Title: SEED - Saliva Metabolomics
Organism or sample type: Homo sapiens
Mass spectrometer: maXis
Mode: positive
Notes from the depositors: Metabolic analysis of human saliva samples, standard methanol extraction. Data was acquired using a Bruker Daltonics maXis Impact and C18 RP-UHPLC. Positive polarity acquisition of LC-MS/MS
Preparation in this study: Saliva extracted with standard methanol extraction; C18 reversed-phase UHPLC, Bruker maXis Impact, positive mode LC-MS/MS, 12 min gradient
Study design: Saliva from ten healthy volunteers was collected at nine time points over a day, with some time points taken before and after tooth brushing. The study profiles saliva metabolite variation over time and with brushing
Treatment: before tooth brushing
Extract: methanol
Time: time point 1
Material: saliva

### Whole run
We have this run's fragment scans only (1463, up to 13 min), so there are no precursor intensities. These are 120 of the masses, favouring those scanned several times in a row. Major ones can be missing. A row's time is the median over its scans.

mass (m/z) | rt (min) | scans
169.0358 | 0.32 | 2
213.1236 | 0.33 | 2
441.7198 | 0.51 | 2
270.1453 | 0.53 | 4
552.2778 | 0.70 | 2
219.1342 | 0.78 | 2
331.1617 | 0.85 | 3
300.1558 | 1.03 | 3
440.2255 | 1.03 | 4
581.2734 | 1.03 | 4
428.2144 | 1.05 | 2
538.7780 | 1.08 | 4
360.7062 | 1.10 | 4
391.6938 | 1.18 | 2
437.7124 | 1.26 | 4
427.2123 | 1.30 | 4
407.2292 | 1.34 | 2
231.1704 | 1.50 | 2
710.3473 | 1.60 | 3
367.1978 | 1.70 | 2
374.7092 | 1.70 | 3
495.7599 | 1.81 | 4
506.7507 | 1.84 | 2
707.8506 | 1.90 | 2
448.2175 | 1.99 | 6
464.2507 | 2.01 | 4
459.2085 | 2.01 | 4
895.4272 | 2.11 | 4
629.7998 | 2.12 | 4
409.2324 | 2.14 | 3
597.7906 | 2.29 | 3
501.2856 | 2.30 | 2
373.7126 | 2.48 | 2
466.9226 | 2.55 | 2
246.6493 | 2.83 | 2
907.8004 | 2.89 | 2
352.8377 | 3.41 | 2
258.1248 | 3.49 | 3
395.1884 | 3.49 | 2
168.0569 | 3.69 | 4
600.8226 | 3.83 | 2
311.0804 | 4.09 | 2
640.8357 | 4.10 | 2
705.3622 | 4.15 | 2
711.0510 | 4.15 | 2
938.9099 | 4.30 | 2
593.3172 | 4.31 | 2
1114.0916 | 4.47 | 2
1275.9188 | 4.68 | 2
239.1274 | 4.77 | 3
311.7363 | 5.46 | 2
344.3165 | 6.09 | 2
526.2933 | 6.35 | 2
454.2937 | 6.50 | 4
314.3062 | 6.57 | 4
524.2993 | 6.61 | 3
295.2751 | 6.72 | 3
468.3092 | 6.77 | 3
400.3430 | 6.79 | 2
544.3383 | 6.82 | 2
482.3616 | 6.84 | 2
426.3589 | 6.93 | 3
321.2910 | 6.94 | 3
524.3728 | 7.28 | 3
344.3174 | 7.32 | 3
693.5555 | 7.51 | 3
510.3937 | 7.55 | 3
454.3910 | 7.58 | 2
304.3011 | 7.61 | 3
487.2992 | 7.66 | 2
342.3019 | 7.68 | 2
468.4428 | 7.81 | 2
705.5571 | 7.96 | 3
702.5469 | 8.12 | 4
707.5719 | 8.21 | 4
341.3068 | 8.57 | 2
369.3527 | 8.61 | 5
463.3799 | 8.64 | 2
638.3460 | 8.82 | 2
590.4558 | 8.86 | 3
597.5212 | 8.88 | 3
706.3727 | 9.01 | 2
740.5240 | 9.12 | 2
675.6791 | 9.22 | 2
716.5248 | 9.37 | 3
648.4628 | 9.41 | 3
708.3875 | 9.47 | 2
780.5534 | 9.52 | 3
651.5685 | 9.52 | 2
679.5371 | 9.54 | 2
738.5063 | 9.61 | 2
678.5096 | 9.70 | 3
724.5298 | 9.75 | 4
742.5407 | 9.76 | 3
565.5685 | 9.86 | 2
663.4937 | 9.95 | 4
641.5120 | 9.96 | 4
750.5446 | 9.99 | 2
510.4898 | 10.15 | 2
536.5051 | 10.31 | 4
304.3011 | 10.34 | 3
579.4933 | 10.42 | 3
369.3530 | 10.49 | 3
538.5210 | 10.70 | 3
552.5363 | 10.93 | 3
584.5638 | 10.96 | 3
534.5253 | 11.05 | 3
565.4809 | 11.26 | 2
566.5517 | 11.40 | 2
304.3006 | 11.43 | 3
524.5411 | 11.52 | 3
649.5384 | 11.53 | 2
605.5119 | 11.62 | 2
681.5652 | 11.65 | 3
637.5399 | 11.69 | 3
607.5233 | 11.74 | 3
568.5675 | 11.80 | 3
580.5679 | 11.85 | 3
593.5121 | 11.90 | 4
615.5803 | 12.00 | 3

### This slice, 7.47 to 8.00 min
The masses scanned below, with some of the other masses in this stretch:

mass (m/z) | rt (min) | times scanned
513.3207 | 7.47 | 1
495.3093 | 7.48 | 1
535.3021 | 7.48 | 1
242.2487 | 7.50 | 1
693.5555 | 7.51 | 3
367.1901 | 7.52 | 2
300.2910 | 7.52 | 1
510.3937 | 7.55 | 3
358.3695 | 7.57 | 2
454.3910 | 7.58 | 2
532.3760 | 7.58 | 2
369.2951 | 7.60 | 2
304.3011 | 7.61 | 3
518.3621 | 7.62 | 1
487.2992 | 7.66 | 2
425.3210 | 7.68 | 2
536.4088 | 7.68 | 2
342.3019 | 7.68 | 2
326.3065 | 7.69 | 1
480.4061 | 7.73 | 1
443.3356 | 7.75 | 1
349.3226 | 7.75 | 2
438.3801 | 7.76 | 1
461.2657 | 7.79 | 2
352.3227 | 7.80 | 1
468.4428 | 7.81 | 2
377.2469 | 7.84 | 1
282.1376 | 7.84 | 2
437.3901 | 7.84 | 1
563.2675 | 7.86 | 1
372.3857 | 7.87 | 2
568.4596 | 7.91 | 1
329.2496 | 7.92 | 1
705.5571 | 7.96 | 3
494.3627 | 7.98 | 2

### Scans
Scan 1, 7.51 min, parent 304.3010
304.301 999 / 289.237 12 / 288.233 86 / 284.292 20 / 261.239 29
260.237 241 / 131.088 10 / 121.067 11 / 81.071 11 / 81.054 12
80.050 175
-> The ion is C21H38N+. Estimated probability 1.00. Likely class: Pyridines and derivatives.
Peak assignments: 80.050 = C5H6N+ | 81.071 = C6H9+ | 260.237 = C18H30N+ (loss of C3H8) | 304.301 = precursor

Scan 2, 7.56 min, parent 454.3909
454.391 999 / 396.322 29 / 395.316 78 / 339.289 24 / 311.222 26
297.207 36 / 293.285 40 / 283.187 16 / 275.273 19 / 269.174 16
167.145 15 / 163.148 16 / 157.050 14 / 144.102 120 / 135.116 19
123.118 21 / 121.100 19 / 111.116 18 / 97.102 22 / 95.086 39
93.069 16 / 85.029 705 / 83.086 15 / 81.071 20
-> Lipid: CAR 20:1 (C27H51NO4, [M+H]+).
Peak assignments: 85.029 = C4H5O2+ | 95.086 = C7H11+ | 144.102 = C7H14NO2+ | 293.285 = C20H37O+ | 297.207 = C17H29O4+ | 395.316 = C24H43O4+ (loss of C3H9N) | 454.391 = precursor

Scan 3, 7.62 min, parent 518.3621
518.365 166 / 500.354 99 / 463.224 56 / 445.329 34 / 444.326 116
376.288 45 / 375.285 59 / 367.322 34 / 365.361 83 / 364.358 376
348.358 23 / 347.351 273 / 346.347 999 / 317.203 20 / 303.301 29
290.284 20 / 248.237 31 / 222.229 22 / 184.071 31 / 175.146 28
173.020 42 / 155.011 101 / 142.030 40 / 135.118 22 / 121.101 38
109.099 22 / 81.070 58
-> C27H53NO6P+; most likely C27H52NO6P as [M+H]+. No structure assigned. Estimated probability 0.90.
Peak assignments: 81.070 = C6H9+ | 155.011 = C3H8O5P+ | 346.347 = C24H44N+ | 364.358 = C24H46NO+ | 444.326 = C24H47NO4P+ (loss of C3H6O2) | 500.354 = C27H51NO5P+ (loss of H2O) | 518.365 = precursor

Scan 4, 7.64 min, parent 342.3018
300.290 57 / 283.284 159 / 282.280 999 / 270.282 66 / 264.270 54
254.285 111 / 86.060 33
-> The ion is C20H40NO3+. Estimated probability 1.00.
Candidates, with the chance of each: CCCCCCCCCCCCCCCC(=O)C(CO)NC(C)=O as [M+H]+ (in silico): 0.16 | [(2S,3S,4R)-2-amino-3,4-dihydroxyoctadecyl] acetate, CCCCCCCCCCCCCCC(O)C(O)C(N)COC(C)=O as [M+H-H2O]+: 0.04 | not listed: 0.80
Peak assignments: 254.285 = C17H36N+ (loss of C3H4O3) | 264.270 = C18H34N+ (loss of C2H6O3) | 282.280 = C18H36NO+ (loss of C2H4O2) | 300.290 = C18H38NO2+ (loss of C2H2O)

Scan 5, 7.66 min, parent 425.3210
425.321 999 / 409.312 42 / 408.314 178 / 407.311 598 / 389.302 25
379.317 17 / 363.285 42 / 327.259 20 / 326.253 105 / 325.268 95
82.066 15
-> Mass differences fit H2O to 407.311. Tentative formulas, best first: C24H45N2O2S+ 0.09. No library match.

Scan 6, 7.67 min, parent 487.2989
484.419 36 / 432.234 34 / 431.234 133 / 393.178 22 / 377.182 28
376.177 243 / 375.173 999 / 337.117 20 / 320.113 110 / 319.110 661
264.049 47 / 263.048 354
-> Tentatively CC(C)(C)c1cc2c(c(C(C)(C)C)c1)OP(=O)(O)Oc1c(cc(C(C)(C)C)cc1C(C)(C)C)C2 (C29H43O4P, [M+H]+). Estimated probability 0.53.
Candidates for C29H43O4P [M+H]+, with the chance of each: CC(C)(C)c1cc2c(c(C(C)(C)C)c1)OP(=O)(O)Oc1c(cc(C(C)(C)C)cc1C(C)(C)C)C2: 0.53 | CC(C)(C)c1ccc2c(C(C)(C)C)c1Cc1c(C(C)(C)C)ccc(c1C(C)(C)C)OP(=O)(O)O2: 0.04 | COP1(=O)Oc2c(cc(C(C)(C)C)cc2C(C)(C)C)-c2cc(C(C)(C)C)cc(C(C)(C)C)c2O1: 0.04 | CC(C)(C)c1cc2c(c(C(C)(C)C)c1)Cc1c(cc(C(C)(C)C)cc1C(C)(C)C)OP(=O)(O)O2: 0.04 | not listed: 0.35
Peak assignments: 263.048 = C13H12O4P+ | 319.110 = C17H20O4P+ | 375.173 = C21H28O4P+ | 431.234 = C25H36O4P+ (loss of C4H8)

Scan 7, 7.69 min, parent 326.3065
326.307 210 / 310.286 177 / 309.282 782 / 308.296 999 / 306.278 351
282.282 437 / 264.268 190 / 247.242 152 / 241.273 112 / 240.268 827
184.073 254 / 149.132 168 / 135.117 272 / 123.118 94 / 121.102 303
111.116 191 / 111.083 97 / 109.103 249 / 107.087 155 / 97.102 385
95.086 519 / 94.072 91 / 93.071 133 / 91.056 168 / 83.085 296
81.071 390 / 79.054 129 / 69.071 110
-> The ion is C20H40NO2+. Possibly formed in the source. Estimated probability 1.00.
Peak assignments: 69.071 = C5H9+ | 79.054 = C6H7+ | 81.071 = C6H9+ | 83.085 = C6H11+ | 93.071 = C7H9+ | 95.086 = C7H11+ | 97.102 = C7H13+ | 121.102 = C9H13+ | 135.117 = C10H15+ | 240.268 = C16H34N+ (loss of C4H6O2) | 247.242 = C18H31+ | 308.296 = C20H38NO+ (loss of H2O) | 326.307 = precursor

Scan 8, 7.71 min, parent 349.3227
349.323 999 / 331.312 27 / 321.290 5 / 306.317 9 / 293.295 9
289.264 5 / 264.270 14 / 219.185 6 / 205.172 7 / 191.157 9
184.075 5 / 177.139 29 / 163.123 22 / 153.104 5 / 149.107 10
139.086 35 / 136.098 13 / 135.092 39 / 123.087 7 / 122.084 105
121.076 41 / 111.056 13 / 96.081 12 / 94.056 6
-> Best ion formula, uncertain: C22H41N2O+. Estimated probability 0.76.
Peak assignments: 96.081 = C6H10N+ | 111.056 = C5H7N2O+ | 121.076 = C7H9N2+ | 122.084 = C7H10N2+• | 135.092 = C8H11N2+ | 139.086 = C7H11N2O+ | 149.107 = C9H13N2+ | 163.123 = C10H15N2+ | 177.139 = C11H17N2+ | 219.185 = C14H23N2+ | 264.270 = C18H34N+ (loss of C4H7NO) | 289.264 = C19H33N2+ (loss of C3H8O) | 293.295 = C19H37N2+ (loss of C3H4O) | 306.317 = C21H40N+ (loss of HNCO) | 321.290 = C20H37N2O+ (loss of C2H4) | 331.312 = C22H39N2+ (loss of H2O) | 349.323 = precursor

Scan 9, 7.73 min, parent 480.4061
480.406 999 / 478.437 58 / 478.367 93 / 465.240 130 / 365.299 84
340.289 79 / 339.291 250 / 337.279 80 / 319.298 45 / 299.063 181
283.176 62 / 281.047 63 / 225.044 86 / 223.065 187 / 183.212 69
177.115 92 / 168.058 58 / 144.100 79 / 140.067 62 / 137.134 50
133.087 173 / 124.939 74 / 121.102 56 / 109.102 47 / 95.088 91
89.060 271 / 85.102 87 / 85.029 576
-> Best ion formula, uncertain: C29H54NO4+.

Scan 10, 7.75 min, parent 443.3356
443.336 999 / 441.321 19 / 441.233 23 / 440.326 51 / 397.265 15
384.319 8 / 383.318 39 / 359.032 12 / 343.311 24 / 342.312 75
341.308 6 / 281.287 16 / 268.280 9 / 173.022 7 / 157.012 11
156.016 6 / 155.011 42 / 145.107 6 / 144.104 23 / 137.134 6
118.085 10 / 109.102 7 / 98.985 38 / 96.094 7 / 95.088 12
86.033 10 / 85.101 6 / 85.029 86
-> Small ions: 109.102 C8H13+, 85.101 C6H13+, 85.029 C4H5O2+. Formula: undetermined. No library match.

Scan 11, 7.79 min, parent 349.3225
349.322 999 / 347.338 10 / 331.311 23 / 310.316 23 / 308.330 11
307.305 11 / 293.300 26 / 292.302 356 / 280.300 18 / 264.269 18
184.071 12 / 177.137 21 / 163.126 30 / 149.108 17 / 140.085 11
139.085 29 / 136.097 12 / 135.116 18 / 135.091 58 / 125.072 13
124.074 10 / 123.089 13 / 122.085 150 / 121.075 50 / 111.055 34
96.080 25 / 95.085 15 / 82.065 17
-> Best ion formula, uncertain: C22H41N2O+. Estimated probability 0.80.
Candidates for C22H40N2O [M+H]+, with the chance of each: 2-(5-heptadec-1-enyl-1H-imidazol-2-yl)ethanol, CCCCCCCCCCCCCCCC=Cc1cnc(CCO)[nH]1: 0.04 | 1-(2-heptadec-2-enyl-1H-imidazol-5-yl)ethanol, CCCCCCCCCCCCCCC=CCc1ncc(C(C)O)[nH]1: 0.03 | CCCCCCCCCCCCCCC1([O-])C=CC2=[N+](C)CCCN21: 0.03 | not listed: 0.90
Peak assignments: 82.065 = C5H8N+ | 95.085 = C7H11+ | 96.080 = C6H10N+ | 111.055 = C5H7N2O+ | 121.075 = C7H9N2+ | 122.085 = C7H10N2+• | 135.091 = C8H11N2+ | 135.116 = C10H15+ | 149.108 = C9H13N2+ | 264.269 = C18H34N+ (loss of C4H7NO) | 280.300 = C19H38N+ (loss of C3H3NO) | 292.302 = C20H38N+ (loss of C2H3NO) | 331.311 = C22H39N2+ (loss of H2O) | 349.322 = precursor

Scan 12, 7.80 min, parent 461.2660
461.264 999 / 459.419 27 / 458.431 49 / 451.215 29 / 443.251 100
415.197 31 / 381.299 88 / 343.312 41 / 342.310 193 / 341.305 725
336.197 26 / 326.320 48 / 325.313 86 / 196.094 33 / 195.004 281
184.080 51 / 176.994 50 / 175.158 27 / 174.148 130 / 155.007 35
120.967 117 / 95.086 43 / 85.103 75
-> The ion is C21H43NaO7P+.

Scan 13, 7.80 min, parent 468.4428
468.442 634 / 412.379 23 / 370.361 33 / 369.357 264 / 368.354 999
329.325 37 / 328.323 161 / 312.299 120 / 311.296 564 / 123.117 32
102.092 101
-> [M+H]+ of C29H57NO3; a weak lead is CCCCCCCCCCCCCCCCCC(=O)OCCN1C(C)(C)CC(O)CC1(C)C or something close to it. Estimated probability 0.63. Likely class: Fatty Acyls.
Peak assignments: 102.092 = C5H12NO+ | 311.296 = C20H39O2+ | 328.323 = C20H42NO2+ | 368.354 = C23H46NO2+ | 468.442 = precursor

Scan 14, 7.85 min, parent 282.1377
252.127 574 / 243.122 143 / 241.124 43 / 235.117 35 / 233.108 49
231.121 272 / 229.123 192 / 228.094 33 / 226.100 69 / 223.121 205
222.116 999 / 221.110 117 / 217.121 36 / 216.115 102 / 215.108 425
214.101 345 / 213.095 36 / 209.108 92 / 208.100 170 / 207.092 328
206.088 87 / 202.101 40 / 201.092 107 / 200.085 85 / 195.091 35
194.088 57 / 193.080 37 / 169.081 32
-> Mass differences fit CH2O to 252.127, C2H4O2 to 222.116. Formula: undetermined. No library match.

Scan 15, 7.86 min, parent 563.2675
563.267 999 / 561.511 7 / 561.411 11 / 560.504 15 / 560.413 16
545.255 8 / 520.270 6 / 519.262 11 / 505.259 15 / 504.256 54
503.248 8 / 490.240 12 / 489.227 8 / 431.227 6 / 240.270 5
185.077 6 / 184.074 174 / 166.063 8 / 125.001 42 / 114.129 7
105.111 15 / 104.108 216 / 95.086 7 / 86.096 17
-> Small ions: 104.108 C5H14NO+, 86.096 C5H12N+. Formula: undetermined. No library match.

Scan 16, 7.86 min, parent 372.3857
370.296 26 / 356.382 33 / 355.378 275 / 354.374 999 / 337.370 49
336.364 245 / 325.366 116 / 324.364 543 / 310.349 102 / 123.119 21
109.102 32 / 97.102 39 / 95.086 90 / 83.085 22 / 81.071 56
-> C23H50NO2+; most likely C23H49NO2 as [M+H]+. No structure assigned. Estimated probability 0.97.
Peak assignments: 81.071 = C6H9+ | 95.086 = C7H11+ | 310.349 = C21H44N+ (loss of C2H6O2) | 324.364 = C22H46N+ (loss of CH4O2) | 336.364 = C23H46N+ (loss of 2 H2O) | 354.374 = C23H48NO+ (loss of H2O)

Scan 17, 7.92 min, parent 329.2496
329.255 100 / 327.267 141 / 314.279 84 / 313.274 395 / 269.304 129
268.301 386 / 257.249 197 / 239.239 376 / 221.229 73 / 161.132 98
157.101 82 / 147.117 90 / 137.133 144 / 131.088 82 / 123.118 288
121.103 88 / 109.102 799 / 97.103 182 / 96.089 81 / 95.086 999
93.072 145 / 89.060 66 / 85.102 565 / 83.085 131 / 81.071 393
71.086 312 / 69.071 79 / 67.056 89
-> Small ions: 147.117 C11H15+, 137.133 C10H17+, 95.086 C7H11+, 89.060 C4H9O2+, 85.102 C6H13+, 83.085 C6H11+, 81.071 C6H9+, 71.086 C5H11+. Formula: undetermined. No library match.

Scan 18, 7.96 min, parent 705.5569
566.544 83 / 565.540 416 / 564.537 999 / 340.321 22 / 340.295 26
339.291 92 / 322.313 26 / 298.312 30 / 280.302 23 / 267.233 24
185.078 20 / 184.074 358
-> The ion is C38H78N2O7P+. Estimated probability 0.96.
Peak assignments: 184.074 = C5H15NO4P+ | 339.291 = C21H39O3+ | 564.537 = C36H70NO3+

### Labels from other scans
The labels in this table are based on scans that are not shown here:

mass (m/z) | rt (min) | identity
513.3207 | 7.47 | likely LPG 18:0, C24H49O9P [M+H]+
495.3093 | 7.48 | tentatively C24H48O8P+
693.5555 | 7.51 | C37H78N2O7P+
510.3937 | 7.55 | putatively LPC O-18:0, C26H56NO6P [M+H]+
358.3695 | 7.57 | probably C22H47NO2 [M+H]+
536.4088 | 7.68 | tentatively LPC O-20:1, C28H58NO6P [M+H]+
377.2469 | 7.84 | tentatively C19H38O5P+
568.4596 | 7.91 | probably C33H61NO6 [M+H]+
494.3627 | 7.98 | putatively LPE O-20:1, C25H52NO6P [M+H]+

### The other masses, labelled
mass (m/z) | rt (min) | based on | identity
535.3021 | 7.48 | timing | probably [M+Na]+ of the molecule that gives 513.3207 (likely LPG 18:0)
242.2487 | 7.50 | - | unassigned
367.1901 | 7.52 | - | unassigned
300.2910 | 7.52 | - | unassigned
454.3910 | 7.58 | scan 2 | CAR 20:1, C27H51NO4 [M+H]+
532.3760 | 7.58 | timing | probably [M+Na]+ of the molecule that gives 510.3937 (putatively LPC O-18:0)
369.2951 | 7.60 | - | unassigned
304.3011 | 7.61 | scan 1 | C21H38N+
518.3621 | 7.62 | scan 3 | probably C27H52NO6P [M+H]+
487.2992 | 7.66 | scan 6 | tentatively CC(C)(C)c1cc2c(c(C(C)(C)C)c1)OP(=O)(O)Oc1c(cc(C(C)(C)C)cc1C(C)(C)C)C2, C29H43O4P [M+H]+, usually a lab contaminant
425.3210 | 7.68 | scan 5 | unassigned
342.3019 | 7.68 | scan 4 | C20H40NO3+
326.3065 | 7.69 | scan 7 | C20H40NO2+
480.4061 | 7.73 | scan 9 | tentatively C29H54NO4+
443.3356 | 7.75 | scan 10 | unassigned
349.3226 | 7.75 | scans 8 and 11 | tentatively C22H41N2O+
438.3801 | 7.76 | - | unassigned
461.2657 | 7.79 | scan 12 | probably C21H43NaO7P+
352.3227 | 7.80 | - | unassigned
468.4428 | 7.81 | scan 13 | tentatively CCCCCCCCCCCCCCCCCC(=O)OCCN1C(C)(C)CC(O)CC1(C)C or an isomer, C29H57NO3 [M+H]+, usually a lab contaminant
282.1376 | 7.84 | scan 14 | unassigned
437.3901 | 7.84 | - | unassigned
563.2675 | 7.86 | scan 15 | unassigned
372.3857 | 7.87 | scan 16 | probably C23H49NO2 [M+H]+
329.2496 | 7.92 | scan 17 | unassigned
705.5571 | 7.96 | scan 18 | C38H78N2O7P+

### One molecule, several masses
- At 7.47 min, 2 masses probably come from one molecule, likely LPG 18:0 (C24H49O9P): 513.3207 [M+H]+ and 535.3021 [M+Na]+.
- At 7.55 min, 2 masses probably come from one molecule, putatively LPC O-18:0 (C26H56NO6P): 510.3937 [M+H]+ and 532.3760 [M+Na]+.